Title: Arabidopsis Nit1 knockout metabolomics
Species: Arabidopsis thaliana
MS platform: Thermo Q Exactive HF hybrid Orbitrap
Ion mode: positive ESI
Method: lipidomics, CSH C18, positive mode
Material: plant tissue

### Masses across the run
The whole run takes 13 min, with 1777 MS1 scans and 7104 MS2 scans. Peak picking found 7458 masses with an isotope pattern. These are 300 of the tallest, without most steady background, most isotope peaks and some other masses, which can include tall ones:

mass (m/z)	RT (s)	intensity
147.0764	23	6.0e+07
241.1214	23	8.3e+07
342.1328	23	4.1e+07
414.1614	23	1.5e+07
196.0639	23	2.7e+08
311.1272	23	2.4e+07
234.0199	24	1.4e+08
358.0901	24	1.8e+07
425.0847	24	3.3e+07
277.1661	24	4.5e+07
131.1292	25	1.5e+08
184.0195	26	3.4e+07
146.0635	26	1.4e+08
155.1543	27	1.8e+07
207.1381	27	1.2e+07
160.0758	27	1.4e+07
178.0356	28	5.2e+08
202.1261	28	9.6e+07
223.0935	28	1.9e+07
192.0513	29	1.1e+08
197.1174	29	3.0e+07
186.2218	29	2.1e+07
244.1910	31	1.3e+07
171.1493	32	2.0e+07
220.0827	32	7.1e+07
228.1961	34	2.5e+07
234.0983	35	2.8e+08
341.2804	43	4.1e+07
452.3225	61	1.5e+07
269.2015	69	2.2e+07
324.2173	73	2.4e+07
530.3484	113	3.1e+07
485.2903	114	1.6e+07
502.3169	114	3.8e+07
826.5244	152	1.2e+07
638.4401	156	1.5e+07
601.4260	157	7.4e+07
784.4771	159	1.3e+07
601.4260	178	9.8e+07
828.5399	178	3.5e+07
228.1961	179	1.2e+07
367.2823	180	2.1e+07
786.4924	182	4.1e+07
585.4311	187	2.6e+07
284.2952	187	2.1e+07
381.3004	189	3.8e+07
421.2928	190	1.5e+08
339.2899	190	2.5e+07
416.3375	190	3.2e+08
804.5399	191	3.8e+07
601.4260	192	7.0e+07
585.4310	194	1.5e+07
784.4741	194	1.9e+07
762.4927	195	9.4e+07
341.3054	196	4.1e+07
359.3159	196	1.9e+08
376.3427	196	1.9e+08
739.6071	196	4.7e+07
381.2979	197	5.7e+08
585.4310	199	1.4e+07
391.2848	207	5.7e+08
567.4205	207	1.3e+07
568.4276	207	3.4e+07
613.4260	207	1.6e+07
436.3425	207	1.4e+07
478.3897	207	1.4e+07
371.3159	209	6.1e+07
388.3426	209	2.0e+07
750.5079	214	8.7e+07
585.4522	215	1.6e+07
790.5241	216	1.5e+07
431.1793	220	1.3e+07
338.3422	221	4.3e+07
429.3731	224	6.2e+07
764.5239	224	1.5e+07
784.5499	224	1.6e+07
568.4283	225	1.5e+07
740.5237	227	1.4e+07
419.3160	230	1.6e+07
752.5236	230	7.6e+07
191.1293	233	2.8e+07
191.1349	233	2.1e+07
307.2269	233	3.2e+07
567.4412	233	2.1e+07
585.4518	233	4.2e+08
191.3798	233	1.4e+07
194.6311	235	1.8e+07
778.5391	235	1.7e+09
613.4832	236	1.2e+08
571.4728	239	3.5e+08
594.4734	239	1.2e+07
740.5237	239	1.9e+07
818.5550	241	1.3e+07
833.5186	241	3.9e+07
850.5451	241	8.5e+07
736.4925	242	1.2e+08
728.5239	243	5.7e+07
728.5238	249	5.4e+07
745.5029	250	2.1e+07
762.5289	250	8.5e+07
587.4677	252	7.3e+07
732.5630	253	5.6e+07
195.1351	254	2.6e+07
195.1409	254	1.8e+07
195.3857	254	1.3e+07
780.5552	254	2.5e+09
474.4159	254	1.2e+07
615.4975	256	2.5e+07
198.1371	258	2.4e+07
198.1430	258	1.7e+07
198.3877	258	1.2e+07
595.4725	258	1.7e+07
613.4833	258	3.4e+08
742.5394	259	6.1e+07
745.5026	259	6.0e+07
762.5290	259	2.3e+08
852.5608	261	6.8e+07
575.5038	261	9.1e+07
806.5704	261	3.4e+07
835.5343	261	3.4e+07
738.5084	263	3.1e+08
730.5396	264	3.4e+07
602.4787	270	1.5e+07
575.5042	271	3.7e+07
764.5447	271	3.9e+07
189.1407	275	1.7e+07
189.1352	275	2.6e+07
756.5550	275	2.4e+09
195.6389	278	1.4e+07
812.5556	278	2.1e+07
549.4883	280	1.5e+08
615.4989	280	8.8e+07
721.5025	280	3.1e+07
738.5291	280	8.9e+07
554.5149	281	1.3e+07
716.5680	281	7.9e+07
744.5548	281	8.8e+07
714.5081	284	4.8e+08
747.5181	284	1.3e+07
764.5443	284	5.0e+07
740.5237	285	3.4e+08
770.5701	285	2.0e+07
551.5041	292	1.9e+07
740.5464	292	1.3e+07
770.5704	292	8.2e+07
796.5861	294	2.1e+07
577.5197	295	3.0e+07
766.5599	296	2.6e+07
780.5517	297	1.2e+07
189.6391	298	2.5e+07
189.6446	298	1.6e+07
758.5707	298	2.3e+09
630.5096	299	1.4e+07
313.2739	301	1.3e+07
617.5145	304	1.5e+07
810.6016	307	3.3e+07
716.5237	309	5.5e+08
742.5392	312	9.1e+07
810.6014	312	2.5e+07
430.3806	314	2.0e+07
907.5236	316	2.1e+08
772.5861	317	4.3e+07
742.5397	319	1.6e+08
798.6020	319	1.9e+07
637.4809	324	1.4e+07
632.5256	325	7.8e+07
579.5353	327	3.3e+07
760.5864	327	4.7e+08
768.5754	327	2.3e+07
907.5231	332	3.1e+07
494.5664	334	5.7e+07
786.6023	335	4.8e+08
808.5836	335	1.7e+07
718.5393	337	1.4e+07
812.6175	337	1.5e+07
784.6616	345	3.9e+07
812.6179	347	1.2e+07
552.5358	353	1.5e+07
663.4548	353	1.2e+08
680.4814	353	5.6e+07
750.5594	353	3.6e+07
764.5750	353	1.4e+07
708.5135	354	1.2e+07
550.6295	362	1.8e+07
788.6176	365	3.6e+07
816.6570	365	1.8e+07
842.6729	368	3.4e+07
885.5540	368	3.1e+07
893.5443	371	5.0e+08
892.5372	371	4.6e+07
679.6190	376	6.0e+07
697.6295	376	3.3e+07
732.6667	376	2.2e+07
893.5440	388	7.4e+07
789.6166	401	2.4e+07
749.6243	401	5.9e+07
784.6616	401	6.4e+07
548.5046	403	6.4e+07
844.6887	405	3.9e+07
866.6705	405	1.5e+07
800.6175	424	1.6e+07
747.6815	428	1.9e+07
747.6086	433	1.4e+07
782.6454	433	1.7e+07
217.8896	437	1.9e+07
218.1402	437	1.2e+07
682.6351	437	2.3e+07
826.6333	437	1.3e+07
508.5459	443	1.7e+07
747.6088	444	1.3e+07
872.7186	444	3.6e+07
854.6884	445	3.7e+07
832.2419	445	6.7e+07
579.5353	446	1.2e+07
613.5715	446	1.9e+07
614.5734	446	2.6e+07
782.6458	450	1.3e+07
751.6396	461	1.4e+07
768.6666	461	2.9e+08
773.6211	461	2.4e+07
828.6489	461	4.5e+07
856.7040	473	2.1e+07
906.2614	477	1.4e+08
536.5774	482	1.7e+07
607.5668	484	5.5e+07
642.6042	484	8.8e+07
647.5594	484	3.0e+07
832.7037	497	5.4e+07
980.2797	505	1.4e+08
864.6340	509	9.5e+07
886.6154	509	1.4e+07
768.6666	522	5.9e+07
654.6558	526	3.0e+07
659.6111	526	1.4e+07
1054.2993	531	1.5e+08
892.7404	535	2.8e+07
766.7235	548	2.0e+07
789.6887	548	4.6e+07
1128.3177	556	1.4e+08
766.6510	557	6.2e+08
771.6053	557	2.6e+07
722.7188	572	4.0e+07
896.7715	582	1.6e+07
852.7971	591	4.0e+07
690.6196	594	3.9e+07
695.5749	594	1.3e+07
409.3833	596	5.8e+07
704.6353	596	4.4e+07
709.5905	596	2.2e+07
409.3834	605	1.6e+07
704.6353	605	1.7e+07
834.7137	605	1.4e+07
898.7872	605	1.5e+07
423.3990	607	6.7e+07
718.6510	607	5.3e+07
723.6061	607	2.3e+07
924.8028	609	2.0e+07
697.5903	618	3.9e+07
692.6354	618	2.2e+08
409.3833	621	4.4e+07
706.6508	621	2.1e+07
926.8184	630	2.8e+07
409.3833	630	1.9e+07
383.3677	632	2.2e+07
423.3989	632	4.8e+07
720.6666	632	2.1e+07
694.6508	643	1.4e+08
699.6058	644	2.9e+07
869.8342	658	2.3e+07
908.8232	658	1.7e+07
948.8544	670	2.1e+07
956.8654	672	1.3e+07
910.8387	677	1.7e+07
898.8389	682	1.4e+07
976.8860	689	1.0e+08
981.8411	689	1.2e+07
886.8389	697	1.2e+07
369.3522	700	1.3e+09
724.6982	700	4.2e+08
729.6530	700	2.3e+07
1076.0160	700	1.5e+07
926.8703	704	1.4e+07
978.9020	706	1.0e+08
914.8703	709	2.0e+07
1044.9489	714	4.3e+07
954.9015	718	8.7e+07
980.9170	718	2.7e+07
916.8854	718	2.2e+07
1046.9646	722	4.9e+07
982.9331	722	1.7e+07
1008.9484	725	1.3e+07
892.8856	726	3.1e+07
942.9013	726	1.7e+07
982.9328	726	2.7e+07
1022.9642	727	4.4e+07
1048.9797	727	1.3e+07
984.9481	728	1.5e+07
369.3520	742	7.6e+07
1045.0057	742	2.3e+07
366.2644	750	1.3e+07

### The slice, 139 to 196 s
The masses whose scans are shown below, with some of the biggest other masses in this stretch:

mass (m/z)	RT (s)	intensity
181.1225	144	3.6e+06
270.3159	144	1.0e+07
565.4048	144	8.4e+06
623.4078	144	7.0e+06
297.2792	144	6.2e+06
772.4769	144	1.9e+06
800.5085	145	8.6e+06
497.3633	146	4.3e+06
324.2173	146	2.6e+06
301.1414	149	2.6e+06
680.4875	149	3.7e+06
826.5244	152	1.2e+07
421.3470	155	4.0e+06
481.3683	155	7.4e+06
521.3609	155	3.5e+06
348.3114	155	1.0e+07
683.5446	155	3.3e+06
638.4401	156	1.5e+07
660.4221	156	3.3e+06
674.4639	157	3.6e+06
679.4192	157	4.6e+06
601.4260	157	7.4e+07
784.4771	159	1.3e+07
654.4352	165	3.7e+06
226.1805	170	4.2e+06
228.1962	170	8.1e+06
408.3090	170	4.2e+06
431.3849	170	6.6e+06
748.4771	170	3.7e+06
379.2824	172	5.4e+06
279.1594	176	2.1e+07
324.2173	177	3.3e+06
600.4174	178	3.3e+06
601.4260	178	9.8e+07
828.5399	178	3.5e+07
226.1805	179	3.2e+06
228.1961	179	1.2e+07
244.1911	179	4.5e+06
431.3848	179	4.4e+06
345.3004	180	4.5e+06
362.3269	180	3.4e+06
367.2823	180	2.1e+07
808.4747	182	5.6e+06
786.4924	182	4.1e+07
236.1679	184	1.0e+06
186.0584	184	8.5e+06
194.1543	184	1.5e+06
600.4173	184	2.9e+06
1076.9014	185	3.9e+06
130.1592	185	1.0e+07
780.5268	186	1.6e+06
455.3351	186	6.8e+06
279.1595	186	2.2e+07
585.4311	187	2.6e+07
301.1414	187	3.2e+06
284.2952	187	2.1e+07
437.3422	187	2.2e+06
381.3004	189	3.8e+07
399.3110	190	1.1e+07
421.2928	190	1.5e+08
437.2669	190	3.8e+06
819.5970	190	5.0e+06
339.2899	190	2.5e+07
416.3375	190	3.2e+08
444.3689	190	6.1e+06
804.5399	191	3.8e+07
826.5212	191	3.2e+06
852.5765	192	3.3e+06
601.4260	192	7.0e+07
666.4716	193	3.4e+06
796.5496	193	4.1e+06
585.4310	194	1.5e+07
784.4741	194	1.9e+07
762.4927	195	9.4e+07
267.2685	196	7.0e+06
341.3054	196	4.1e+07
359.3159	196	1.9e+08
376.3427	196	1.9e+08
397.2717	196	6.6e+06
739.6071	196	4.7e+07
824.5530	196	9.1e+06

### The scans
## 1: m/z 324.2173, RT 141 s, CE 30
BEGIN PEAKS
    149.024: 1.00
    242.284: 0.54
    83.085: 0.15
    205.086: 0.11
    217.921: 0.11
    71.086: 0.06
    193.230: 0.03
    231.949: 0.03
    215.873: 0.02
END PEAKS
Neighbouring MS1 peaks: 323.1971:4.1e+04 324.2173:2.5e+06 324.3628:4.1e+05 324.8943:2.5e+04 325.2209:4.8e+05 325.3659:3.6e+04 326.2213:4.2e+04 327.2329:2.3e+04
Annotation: Tentatively Dipentyl phthalate, CCCCCOC(=O)c1ccccc1C(=O)OCCCCC or a related isomer (C18H26O4, [M+NH4]+). Estimated probability 0.65. Class: Benzene and substituted derivatives.
Fragment ions:
- 71.086 C5H11+
- 83.085 C6H11+
- 149.024 C8H5O3+

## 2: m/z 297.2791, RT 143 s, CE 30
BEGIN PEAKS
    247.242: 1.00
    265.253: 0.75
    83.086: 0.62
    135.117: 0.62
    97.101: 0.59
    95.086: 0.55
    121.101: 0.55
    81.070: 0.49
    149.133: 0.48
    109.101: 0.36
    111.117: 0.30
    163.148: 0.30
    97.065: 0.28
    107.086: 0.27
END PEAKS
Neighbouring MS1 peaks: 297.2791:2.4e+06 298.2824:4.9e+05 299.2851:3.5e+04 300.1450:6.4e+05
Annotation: C19H37O2+; most likely C19H36O2 as [M+H]+. No structure assigned. Estimated probability 0.84. Class: Fatty Acyls.
Fragment ions:
- 81.070 C6H9+
- 83.086 C6H11+
- 95.086 C7H11+
- 97.065 C6H9O+
- 97.101 C7H13+
- 107.086 C8H11+
- 109.101 C8H13+ (loss of C11H24O2)
- 111.117 C8H15+ (loss of C11H22O2)
- 149.133 C11H17+
- 163.148 C12H19+
- 247.242 C18H31+
- 265.253 C18H33O+ (loss of CH4O)

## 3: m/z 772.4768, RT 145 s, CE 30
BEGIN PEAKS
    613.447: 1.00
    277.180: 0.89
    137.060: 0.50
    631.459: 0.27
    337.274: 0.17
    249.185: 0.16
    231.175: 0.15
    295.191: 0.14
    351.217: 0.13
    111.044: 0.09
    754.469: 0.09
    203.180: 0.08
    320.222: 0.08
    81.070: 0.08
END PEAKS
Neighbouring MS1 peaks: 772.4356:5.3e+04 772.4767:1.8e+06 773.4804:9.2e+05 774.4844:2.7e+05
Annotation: Precursor loses C2H8NO4P to 631.459. By mass alone: 137.060 C8H9O2+, 111.044 C6H7O2+, 81.070 C6H9+.

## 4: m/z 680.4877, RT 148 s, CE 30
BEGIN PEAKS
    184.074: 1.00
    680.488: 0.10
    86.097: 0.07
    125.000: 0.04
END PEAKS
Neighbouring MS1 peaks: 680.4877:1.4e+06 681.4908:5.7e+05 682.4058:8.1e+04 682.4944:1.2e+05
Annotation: Tentative composition C35H71NO9P+. Estimated probability 0.68. Class: Glycerophospholipids.
Fragment ions:
- 86.097 C5H12N+
- 184.074 C5H15NO4P+
- 680.488 precursor

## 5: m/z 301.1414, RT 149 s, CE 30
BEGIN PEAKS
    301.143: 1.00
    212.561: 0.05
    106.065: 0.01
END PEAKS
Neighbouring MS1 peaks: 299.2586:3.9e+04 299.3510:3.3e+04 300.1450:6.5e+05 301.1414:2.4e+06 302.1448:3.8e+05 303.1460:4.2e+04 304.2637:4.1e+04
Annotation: Ion formula C16H22NaO4+; adduct and structure open. This ion alone may not settle the call.

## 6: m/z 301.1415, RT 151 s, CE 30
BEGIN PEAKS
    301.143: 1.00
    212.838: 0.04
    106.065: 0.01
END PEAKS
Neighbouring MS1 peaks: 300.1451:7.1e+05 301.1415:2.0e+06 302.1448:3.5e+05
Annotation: Ion formula C16H22NaO4+; adduct and structure open. This ion alone may not settle the call.

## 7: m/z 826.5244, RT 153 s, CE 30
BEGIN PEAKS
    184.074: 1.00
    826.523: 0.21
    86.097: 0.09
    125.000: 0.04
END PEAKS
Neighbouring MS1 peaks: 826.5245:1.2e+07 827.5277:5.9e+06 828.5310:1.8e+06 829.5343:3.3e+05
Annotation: Tentative composition C44H77NO11P+. Estimated probability 0.72. Class: Glycerophospholipids. This ion alone may not settle the call.
Fragment ions:
- 86.097 C5H12N+
- 125.000 C2H6O4P+
- 184.074 C5H15NO4P+
- 826.523 precursor

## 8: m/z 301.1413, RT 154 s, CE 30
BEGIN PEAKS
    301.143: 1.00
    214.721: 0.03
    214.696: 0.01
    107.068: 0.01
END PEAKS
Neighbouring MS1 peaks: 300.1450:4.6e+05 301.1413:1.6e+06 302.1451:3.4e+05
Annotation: Ion formula C16H22NaO4+; adduct and structure open. This ion alone may not settle the call.

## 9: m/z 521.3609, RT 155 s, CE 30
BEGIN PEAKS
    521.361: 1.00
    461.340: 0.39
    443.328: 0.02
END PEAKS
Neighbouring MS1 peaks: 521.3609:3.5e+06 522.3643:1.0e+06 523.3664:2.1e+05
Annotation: Tentative composition C32H50NaO4+. Estimated probability 0.80.
Fragment ions:
- 443.328 C30H44NaO+ (loss of C2H6O3)
- 461.340 C30H46NaO2+ (loss of C2H4O2)
- 521.361 precursor

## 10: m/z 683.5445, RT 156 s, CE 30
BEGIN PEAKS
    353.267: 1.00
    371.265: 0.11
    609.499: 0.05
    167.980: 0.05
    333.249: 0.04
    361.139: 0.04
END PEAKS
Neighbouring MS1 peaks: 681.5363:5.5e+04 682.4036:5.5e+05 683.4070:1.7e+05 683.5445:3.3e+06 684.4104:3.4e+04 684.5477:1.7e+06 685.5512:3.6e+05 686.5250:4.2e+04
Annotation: Tentative composition C38H76NaO8+. Estimated probability 0.81.
Fragment ions:
- 353.267 C19H38NaO4+

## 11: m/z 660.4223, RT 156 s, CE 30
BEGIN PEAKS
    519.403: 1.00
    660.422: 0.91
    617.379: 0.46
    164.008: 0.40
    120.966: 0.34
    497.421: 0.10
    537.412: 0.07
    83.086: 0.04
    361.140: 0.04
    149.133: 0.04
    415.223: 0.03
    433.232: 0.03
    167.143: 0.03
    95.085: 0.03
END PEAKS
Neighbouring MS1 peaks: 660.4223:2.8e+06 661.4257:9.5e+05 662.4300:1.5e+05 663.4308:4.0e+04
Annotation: Tentatively the lipid PE 27:0;O (C32H64NO9P, [M+Na]+). Estimated probability 0.53.
Fragment ions:
- 83.086 C6H11+
- 164.008 C2H8NNaO4P+
- 497.421 C30H57O5+ (loss of C2H7NNaO4P)
- 519.403 C30H56NaO5+ (loss of C2H8NO4P)
- 537.412 C30H58NaO6+ (loss of C2H6NO3P)
- 617.379 C30H59NaO9P+ (loss of C2H5N)
- 660.422 precursor

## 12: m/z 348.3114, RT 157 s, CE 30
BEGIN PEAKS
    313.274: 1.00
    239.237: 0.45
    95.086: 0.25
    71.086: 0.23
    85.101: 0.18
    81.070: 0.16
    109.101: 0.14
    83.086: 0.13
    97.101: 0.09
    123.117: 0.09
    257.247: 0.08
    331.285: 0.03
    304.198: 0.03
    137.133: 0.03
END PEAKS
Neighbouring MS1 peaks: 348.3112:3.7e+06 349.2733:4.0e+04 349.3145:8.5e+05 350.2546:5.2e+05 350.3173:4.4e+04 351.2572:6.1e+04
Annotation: Lipid MG 16:0 (C19H38O4, [M+NH4]+), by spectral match. Compound class: monoacylglycerol.
Fragment ions:
- 71.086 C5H11+
- 81.070 C6H9+
- 83.086 C6H11+
- 85.101 C6H13+
- 95.086 C7H11+
- 97.101 C7H13+
- 109.101 C8H13+
- 137.133 C10H17+
- 239.237 C16H31O+
- 313.274 C19H37O3+ (loss of H2O + NH3)
- 331.285 C19H39O4+ (loss of NH3)

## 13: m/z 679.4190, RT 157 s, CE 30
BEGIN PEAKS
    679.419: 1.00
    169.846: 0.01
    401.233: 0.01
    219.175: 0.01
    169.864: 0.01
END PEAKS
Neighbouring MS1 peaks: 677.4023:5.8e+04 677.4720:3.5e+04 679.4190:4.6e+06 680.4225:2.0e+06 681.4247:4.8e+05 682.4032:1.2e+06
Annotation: C39H60NaO8+; most likely C39H60O8 as [M+Na]+. No structure assigned.

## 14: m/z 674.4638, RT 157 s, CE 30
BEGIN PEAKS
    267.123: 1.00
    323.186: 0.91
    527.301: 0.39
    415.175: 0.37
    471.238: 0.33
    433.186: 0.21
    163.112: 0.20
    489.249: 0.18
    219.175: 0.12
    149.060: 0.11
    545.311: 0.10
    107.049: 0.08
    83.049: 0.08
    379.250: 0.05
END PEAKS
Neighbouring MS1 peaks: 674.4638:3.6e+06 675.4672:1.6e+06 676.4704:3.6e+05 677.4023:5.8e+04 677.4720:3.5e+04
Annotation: Appears at about the same time as scan 13, and the two masses fit one molecule, C39H60O8, as [M+Na]+ there and [M+NH4]+ here. Likely CC(C)(C)c1cc(CCC(=O)OCC(CO)(CO)COC(=O)CCc2cc(C(C)(C)C)c(O)c(C(C)(C)C)c2)cc(C(C)(C)C)c1O (C39H60O8, [M+NH4]+). Estimated probability 0.77. Class: Benzene and substituted derivatives.
Structure candidates for C39H60O8 [M+NH4]+, most likely first:
- CC(C)(C)c1cc(CCC(=O)OCC(CO)(CO)COC(=O)CCc2cc(C(C)(C)C)c(O)c(C(C)(C)C)c2)cc(C(C)(C)C)c1O: 77%
- other: 23%
Fragment ions:
- 83.049 C5H7O+
- 107.049 C7H7O+ hydroxybenzyl
- 149.060 C9H9O2+
- 163.112 C11H15O+
- 219.175 C15H23O+ (*Cc1cc(C(C)(C)C)c(O)c(C(C)(C)C)c1)
- 267.123 C14H19O5+
- 323.186 C18H27O5+
- 433.186 C23H29O8+
- 489.249 C27H37O8+ (loss of C12H27N)
- 545.311 C31H45O8+ (loss of C8H19N)

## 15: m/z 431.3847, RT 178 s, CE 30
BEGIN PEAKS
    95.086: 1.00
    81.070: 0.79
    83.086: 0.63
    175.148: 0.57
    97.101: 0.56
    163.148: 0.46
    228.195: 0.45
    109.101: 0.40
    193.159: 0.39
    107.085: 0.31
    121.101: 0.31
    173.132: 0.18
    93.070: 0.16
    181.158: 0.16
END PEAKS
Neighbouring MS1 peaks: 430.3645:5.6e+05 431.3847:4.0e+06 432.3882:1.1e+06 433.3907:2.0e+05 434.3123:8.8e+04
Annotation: Ranked ion formulas (unconfirmed): C24H51N2O4+, score 0.81. Assuming C24H51N2O4+: peaks explained: 228.195 C13H26NO2+, 193.159 C13H21O+, 181.158 C12H21O+, 175.148 C13H19+, 173.132 C13H17+, 163.148 C12H19+, 109.101 C8H13+, 107.085 C8H11+, 97.101 C7H13+, 95.086 C7H11+, 93.070 C7H9+, 83.086 C6H11+, 81.070 C6H9+.

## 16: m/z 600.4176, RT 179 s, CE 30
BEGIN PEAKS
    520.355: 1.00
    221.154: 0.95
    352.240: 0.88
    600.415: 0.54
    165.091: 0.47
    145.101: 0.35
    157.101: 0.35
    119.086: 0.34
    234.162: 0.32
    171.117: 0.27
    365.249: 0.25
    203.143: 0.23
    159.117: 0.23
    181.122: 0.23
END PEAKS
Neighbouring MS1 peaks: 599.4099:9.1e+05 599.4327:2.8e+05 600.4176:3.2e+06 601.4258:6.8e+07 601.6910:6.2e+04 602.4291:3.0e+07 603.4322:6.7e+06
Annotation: By mass alone: 171.117 C13H15+, 165.091 C10H13O2+, 159.117 C12H15+, 157.101 C12H13+, 145.101 C11H13+, 119.086 C9H11+.

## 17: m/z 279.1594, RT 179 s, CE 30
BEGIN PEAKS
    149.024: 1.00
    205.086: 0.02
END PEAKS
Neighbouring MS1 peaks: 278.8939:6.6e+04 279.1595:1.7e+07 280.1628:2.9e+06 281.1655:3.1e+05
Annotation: Tentatively Dibutyl phthalate, CCCCOC(=O)c1ccccc1C(=O)OCCCC or a related isomer (C16H22O4, [M+H]+). Estimated probability 0.64. Class: Benzene and substituted derivatives.
Structure candidates for C16H22O4 [M+H]+, most likely first:
- Dibutyl phthalate, CCCCOC(=O)c1ccccc1C(=O)OCCCC: 48%
- Diisobutyl phthalate, CC(C)COC(=O)c1ccccc1C(=O)OCC(C)C: 7%
- Octyl hydrogen phthalate, CCCCCCCCOC(=O)c1ccccc1C(=O)O: 6%
- Butyl isobutyl phthalate, CCCCOC(=O)c1ccccc1C(=O)OCC(C)C: 3%
- other: 36%
Fragment ions:
- 149.024 C8H5O3+ (loss of C8H18O)

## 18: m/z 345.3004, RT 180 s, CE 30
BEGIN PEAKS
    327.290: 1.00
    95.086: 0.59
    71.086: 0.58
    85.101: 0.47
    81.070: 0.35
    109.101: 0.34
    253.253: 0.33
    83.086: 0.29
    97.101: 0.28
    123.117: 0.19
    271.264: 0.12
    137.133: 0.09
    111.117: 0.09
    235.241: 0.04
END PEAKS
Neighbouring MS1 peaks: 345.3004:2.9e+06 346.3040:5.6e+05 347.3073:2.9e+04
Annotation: Probably MG 17:0, C20H40O4, as [M+H]+. Estimated probability 0.76.
Fragment ions:
- 71.086 C5H11+
- 81.070 C6H9+
- 83.086 C6H11+
- 85.101 C6H13+
- 95.086 C7H11+
- 97.101 C7H13+
- 109.101 C8H13+
- 111.117 C8H15+
- 137.133 C10H17+
- 253.253 C17H33O+ (loss of C3H8O3)
- 271.264 C17H35O2+ (loss of C3H6O2)
- 327.290 C20H39O3+ (loss of H2O)

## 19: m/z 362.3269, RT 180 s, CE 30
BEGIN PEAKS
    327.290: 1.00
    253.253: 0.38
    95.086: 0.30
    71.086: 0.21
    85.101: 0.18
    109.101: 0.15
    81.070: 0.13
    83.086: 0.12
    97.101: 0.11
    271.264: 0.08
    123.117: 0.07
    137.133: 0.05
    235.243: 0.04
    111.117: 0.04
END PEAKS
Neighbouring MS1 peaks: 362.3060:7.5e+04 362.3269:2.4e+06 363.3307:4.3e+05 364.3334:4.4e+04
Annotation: Elutes with scan 18, and the two masses fit one molecule, C20H40O4, as [M+H]+ there and [M+NH4]+ here. C20H40O4, [M+NH4]+: MG 17:0 or an isomer (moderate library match). (monoacylglycerol).
Fragment ions:
- 71.086 C5H11+
- 81.070 C6H9+
- 83.086 C6H11+
- 85.101 C6H13+
- 95.086 C7H11+
- 327.290 C20H39O3+ (loss of H2O + NH3)

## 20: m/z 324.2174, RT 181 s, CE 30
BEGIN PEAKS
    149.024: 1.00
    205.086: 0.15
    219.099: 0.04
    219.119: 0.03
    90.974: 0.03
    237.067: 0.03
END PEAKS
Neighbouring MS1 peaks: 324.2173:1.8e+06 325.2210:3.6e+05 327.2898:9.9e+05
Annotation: Tentatively Dipentyl phthalate, CCCCCOC(=O)c1ccccc1C(=O)OCCCCC or a related isomer (C18H26O4, [M+NH4]+). Estimated probability 0.52. Class: Benzene and substituted derivatives.
Structure candidates for C18H26O4 [M+NH4]+, most likely first:
- Dipentyl phthalate, CCCCCOC(=O)c1ccccc1C(=O)OCCCCC: 30%
- Diisopentyl phthalate, CC(C)CCOC(=O)c1ccccc1C(=O)OCCC(C)C: 4%
- other: 66%
Fragment ions:
- 149.024 C8H5O3+

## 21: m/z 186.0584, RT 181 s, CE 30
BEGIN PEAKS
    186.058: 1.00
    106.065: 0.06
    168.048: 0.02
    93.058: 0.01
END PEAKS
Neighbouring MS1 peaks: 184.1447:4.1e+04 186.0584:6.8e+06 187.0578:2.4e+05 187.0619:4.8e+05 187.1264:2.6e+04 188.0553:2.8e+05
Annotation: Tentative composition C8H12NO2S+. This spectrum alone may not be enough to confirm it. Estimated probability 0.81.
Fragment ions:
- 93.058 C6H7N+•
- 106.065 C7H8N+ (loss of CH4O2S)
- 168.048 C8H10NOS+ (loss of H2O)
- 186.058 precursor

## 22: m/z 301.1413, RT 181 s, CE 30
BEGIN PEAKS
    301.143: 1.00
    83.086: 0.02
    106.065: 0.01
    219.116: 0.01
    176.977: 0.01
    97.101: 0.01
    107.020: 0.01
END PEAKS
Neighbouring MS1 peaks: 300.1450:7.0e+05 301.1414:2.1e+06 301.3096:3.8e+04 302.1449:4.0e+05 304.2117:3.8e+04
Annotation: Tentatively Dibutyl phthalate, CCCCOC(=O)c1ccccc1C(=O)OCCCC or a related isomer (C16H22O4, [M+Na]+). Estimated probability 0.59. Class: Benzene and substituted derivatives. This ion alone may not settle the call.
Fragment ions:
- 83.086 C6H11+
- 97.101 C7H13+
- 301.143 precursor

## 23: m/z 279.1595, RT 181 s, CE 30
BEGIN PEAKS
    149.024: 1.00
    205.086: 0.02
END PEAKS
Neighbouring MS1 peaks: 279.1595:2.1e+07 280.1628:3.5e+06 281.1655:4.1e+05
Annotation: Tentatively Dibutyl phthalate, CCCCOC(=O)c1ccccc1C(=O)OCCCC or a related isomer (C16H22O4, [M+H]+). Estimated probability 0.63. Class: Benzene and substituted derivatives.
Structure candidates for C16H22O4 [M+H]+, most likely first:
- Dibutyl phthalate, CCCCOC(=O)c1ccccc1C(=O)OCCCC: 48%
- Diisobutyl phthalate, CC(C)COC(=O)c1ccccc1C(=O)OCC(C)C: 7%
- Octyl hydrogen phthalate, CCCCCCCCOC(=O)c1ccccc1C(=O)O: 5%
- other: 40%
Fragment ions:
- 149.024 C8H5O3+ (loss of C8H18O)

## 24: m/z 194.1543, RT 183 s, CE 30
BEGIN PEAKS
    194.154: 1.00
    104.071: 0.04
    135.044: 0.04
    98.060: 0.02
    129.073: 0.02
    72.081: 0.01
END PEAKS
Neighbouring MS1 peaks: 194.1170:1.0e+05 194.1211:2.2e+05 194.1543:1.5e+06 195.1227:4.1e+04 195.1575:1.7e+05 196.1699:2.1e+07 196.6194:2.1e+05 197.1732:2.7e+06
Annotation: Ion formula C12H20NO+; adduct and structure open. May be an in-source fragment.

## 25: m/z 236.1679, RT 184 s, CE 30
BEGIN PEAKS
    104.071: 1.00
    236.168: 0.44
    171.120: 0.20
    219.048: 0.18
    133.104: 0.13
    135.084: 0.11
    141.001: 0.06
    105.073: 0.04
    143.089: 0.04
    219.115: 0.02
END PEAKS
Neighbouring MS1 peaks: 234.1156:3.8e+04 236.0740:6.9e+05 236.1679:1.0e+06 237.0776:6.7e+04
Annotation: Ranked ion formulas (unconfirmed): C11H26NO2S+, score 0.73. Top candidate: [M+H]+ of C11H25NO2S. Assuming C11H26NO2S+: assigned product ions: 171.120 C10H19S+, 135.084 C6H15OS+, 133.104 C7H17S+, 104.071 C4H10NO2+.

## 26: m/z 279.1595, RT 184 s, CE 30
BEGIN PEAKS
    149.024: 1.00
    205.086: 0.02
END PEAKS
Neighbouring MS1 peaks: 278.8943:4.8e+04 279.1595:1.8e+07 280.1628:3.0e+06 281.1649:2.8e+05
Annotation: Tentatively Dibutyl phthalate, CCCCOC(=O)c1ccccc1C(=O)OCCCC or a related isomer (C16H22O4, [M+H]+). Estimated probability 0.63. Class: Benzene and substituted derivatives.
Structure candidates for C16H22O4 [M+H]+, most likely first:
- Dibutyl phthalate, CCCCOC(=O)c1ccccc1C(=O)OCCCC: 48%
- Diisobutyl phthalate, CC(C)COC(=O)c1ccccc1C(=O)OCC(C)C: 7%
- Octyl hydrogen phthalate, CCCCCCCCOC(=O)c1ccccc1C(=O)O: 5%
- other: 40%
Fragment ions:
- 149.024 C8H5O3+ (loss of C8H18O)

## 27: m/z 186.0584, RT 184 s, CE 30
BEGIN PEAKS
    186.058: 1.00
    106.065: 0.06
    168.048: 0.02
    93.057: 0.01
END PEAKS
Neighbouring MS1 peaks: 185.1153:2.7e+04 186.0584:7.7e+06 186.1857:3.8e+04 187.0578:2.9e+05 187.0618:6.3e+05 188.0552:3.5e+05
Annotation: Tentative composition C8H12NO2S+. This spectrum alone may not be enough to confirm it. Estimated probability 0.82.
Fragment ions:
- 93.057 C6H7N+•
- 106.065 C7H8N+ (loss of CH4O2S)
- 168.048 C8H10NOS+ (loss of H2O)
- 186.058 precursor

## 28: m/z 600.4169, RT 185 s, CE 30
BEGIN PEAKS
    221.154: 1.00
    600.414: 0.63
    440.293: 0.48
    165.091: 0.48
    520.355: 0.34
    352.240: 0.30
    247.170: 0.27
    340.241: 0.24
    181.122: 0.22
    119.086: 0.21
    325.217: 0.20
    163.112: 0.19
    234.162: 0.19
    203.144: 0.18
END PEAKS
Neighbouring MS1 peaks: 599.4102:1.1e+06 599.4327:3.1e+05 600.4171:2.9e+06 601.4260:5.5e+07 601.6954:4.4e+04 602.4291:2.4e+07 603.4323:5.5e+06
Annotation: By mass alone: 165.091 C10H13O2+, 163.112 C11H15O+, 119.086 C9H11+.

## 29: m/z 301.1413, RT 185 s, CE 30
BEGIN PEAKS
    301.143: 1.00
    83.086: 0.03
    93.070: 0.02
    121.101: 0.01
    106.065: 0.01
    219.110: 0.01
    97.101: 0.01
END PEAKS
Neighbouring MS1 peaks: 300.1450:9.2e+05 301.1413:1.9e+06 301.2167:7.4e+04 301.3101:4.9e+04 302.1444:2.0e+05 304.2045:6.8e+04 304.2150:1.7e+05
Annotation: Tentatively Dibutyl phthalate, CCCCOC(=O)c1ccccc1C(=O)OCCCC or a related isomer (C16H22O4, [M+Na]+). Estimated probability 0.59. Class: Benzene and substituted derivatives. This ion alone may not settle the call.
Fragment ions:
- 83.086 C6H11+
- 93.070 C7H9+
- 97.101 C7H13+
- 301.143 precursor

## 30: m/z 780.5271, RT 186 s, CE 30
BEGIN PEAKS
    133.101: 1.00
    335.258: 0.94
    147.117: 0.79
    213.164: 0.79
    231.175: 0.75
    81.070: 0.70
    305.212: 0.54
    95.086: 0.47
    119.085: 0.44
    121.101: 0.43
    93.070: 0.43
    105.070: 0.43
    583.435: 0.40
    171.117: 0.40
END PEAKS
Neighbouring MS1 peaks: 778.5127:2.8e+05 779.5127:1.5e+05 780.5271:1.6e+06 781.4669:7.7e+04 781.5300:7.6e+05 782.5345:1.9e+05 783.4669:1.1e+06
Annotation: By mass alone: 171.117 C13H15+, 147.117 C11H15+, 133.101 C10H13+, 119.085 C9H11+, 105.070 C8H9+, 95.086 C7H11+, 93.070 C7H9+, 81.070 C6H9+.

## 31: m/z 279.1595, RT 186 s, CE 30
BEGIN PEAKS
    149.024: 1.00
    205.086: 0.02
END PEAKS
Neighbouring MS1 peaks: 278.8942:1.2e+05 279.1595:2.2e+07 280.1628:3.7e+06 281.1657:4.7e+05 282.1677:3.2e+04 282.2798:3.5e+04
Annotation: Tentatively Dibutyl phthalate, CCCCOC(=O)c1ccccc1C(=O)OCCCC or a related isomer (C16H22O4, [M+H]+). Estimated probability 0.63. Class: Benzene and substituted derivatives.
Structure candidates for C16H22O4 [M+H]+, most likely first:
- Dibutyl phthalate, CCCCOC(=O)c1ccccc1C(=O)OCCCC: 48%
- Diisobutyl phthalate, CC(C)COC(=O)c1ccccc1C(=O)OCC(C)C: 7%
- Octyl hydrogen phthalate, CCCCCCCCOC(=O)c1ccccc1C(=O)O: 5%
- other: 40%
Fragment ions:
- 149.024 C8H5O3+ (loss of C8H18O)

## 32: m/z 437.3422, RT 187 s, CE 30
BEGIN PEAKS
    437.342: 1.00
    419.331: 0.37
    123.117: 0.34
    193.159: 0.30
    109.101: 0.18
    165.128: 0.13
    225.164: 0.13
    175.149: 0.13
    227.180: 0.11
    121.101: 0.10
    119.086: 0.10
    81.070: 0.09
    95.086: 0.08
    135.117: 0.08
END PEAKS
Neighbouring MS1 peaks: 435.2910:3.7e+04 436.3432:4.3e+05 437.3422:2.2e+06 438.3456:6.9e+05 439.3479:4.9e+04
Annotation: Ion formula C30H45O2+; adduct and structure open. Estimated probability 0.99.
Fragment ions:
- 81.070 C6H9+
- 95.086 C7H11+
- 109.101 C8H13+
- 119.086 C9H11+
- 165.128 C11H17O+
- 175.149 C13H19+
- 193.159 C13H21O+
- 225.164 C17H21+
- 227.180 C17H23+
- 419.331 C30H43O+ (loss of H2O)
- 437.342 precursor

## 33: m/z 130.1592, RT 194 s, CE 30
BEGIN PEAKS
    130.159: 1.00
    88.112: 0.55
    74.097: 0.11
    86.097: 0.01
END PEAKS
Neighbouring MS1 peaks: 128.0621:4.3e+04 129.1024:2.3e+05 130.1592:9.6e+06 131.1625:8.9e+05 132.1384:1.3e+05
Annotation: Ion formula C8H20N+; adduct and structure open. Estimated probability 1.00. Class: Organonitrogen compounds.
Fragment ions:
- 74.097 C4H12N+ (loss of C4H8)
- 88.112 C5H14N+ (loss of C3H6)
- 130.159 precursor

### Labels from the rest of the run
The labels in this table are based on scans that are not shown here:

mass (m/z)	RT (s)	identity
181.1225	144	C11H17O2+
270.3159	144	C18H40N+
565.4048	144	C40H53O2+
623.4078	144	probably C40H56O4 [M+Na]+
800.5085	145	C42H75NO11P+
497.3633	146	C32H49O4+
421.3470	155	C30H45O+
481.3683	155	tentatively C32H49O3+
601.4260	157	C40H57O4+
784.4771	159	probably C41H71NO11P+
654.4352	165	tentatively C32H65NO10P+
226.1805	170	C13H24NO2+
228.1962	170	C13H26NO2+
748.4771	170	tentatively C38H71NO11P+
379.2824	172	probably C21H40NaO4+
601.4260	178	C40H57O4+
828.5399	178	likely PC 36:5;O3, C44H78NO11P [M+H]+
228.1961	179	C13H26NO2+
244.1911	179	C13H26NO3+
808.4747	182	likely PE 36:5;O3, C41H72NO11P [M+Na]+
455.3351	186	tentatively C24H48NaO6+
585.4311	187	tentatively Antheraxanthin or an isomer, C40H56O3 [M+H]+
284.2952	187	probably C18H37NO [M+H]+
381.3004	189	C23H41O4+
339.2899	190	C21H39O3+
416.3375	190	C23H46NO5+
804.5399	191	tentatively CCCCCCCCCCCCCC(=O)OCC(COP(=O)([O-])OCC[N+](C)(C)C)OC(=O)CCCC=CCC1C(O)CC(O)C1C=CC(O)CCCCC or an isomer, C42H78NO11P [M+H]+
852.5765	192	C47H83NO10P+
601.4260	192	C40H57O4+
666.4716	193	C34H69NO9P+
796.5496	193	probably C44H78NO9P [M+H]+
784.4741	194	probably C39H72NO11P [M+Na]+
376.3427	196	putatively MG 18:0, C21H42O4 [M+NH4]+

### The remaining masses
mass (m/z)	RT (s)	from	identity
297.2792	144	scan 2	probably C19H36O2 [M+H]+
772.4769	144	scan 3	unknown
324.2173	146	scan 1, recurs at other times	tentatively Dipentyl phthalate or an isomer, C18H26O4 [M+NH4]+, usually a lab contaminant (perhaps background, or a peak's tail)
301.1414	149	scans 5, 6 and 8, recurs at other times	probably C16H22NaO4+ (perhaps background, or a peak's tail)
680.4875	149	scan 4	tentatively C35H71NO9P+
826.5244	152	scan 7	tentatively C44H77NO11P+
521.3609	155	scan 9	tentatively C32H50NaO4+
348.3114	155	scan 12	putatively MG 16:0, C19H38O4 [M+NH4]+
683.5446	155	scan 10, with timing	probably [2M+Na]+ of the molecule that gives 348.3114 (putatively MG 16:0)
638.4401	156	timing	probably [M+H]+ of the molecule that gives 660.4221 (tentatively PE 27:0;O)
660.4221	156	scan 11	tentatively PE 27:0;O, C32H64NO9P [M+Na]+
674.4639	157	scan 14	likely CC(C)(C)c1cc(CCC(=O)OCC(CO)(CO)COC(=O)CCc2cc(C(C)(C)C)c(O)c(C(C)(C)C)c2)cc(C(C)(C)C)c1O, C39H60O8 [M+NH4]+, usually a lab contaminant
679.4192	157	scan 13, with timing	probably [M+Na]+ of the molecule that gives 674.4639 (C39H60O8), usually a lab contaminant
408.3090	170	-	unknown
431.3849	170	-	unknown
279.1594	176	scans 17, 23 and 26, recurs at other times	tentatively Dibutyl phthalate or an isomer, C16H22O4 [M+H]+, usually a lab contaminant (perhaps background, or a peak's tail)
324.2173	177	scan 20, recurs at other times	tentatively Dipentyl phthalate or an isomer, C18H26O4 [M+NH4]+, usually a lab contaminant (perhaps background, or a peak's tail)
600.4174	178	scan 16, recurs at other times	unknown (perhaps background, or a peak's tail)
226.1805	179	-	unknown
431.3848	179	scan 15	unknown
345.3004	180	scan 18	likely MG 17:0, C20H40O4 [M+H]+
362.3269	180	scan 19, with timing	probably [M+NH4]+ of the molecule that gives 345.3004 (likely MG 17:0)
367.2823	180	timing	probably [M+Na]+ of the molecule that gives 345.3004 (likely MG 17:0)
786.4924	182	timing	probably [M+H]+ of the molecule that gives 808.4747 (likely PE 36:5;O3)
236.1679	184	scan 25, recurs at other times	unknown (perhaps background, or a peak's tail)
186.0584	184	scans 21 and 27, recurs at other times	tentatively C8H12NO2S+ (perhaps background, or a peak's tail)
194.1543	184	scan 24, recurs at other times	probably C12H20NO+ (perhaps background, or a peak's tail)
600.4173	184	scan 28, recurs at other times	unknown (perhaps background, or a peak's tail)
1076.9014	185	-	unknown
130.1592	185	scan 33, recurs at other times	C8H20N+ (perhaps background, or a peak's tail)
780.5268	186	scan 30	unknown
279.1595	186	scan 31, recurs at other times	tentatively Dibutyl phthalate or an isomer, C16H22O4 [M+H]+, usually a lab contaminant (perhaps background, or a peak's tail)
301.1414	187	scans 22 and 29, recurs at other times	tentatively Dibutyl phthalate or an isomer, C16H22O4 [M+Na]+, usually a lab contaminant (perhaps background, or a peak's tail)
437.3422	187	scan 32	C30H45O2+
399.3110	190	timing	probably [M+H]+ of the molecule that gives 416.3375 (C23H42O5)
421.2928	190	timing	probably [M+Na]+ of the molecule that gives 416.3375 (C23H42O5)
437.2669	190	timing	probably [M+K]+ of the molecule that gives 416.3375 (C23H42O5)
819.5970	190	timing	probably [2M+Na]+ of the molecule that gives 416.3375 (C23H42O5)
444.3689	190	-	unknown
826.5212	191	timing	probably [M+Na]+ of the molecule that gives 804.5399 (C42H78NO11P)
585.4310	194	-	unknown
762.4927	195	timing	probably [M+H]+ of the molecule that gives 784.4741 (C39H72NO11P)
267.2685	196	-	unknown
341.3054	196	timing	probably [M+H-H2O]+ of the molecule that gives 376.3427 (putatively MG 18:0)
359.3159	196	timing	probably [M+H]+ of the molecule that gives 376.3427 (putatively MG 18:0)
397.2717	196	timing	probably [M+K]+ of the molecule that gives 376.3427 (putatively MG 18:0)
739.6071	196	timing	probably [2M+Na]+ of the molecule that gives 376.3427 (putatively MG 18:0)
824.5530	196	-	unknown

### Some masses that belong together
- At 155 s, 2 masses probably come from one molecule, putatively MG 16:0 (C19H38O4): 348.3114 [M+NH4]+ and 683.5446 [2M+Na]+.
- At 156 s, 2 masses probably come from one molecule, tentatively PE 27:0;O (C32H64NO9P): 660.4221 [M+Na]+ and 638.4401 [M+H]+.
- At 157 s, 2 masses probably come from one molecule, likely CC(C)(C)c1cc(CCC(=O)OCC(CO)(CO)COC(=O)CCc2cc(C(C)(C)C)c(O)c(C(C)(C)C)c2)cc(C(C)(C)C)c1O (C39H60O8), usually a lab contaminant: 674.4639 [M+NH4]+ and 679.4192 [M+Na]+.
- At 180 s, 3 masses probably come from one molecule, likely MG 17:0 (C20H40O4): 345.3004 [M+H]+, 367.2823 [M+Na]+ and 362.3269 [M+NH4]+.
- At 182 s, 2 masses probably come from one molecule, likely PE 36:5;O3 (C41H72NO11P): 808.4747 [M+Na]+ and 786.4924 [M+H]+.
- At 190 s, 5 masses probably come from one molecule, C23H42O5: 416.3375 [M+NH4]+, 399.3110 [M+H]+, 421.2928 [M+Na]+, 437.2669 [M+K]+ and 819.5970 [2M+Na]+.
- At 191 s, 2 masses probably come from one molecule, tentatively CCCCCCCCCCCCCC(=O)OCC(COP(=O)([O-])OCC[N+](C)(C)C)OC(=O)CCCC=CCC1C(O)CC(O)C1C=CC(O)CCCCC or an isomer (C42H78NO11P): 804.5399 [M+H]+ and 826.5212 [M+Na]+.
- At 194 s, 2 masses probably come from one molecule, C39H72NO11P: 784.4741 [M+Na]+ and 762.4927 [M+H]+.
- At 196 s, 5 masses probably come from one molecule, putatively MG 18:0 (C21H42O4): 376.3427 [M+NH4]+, 359.3159 [M+H]+, 397.2717 [M+K]+, 341.3054 [M+H-H2O]+ and 739.6071 [2M+Na]+.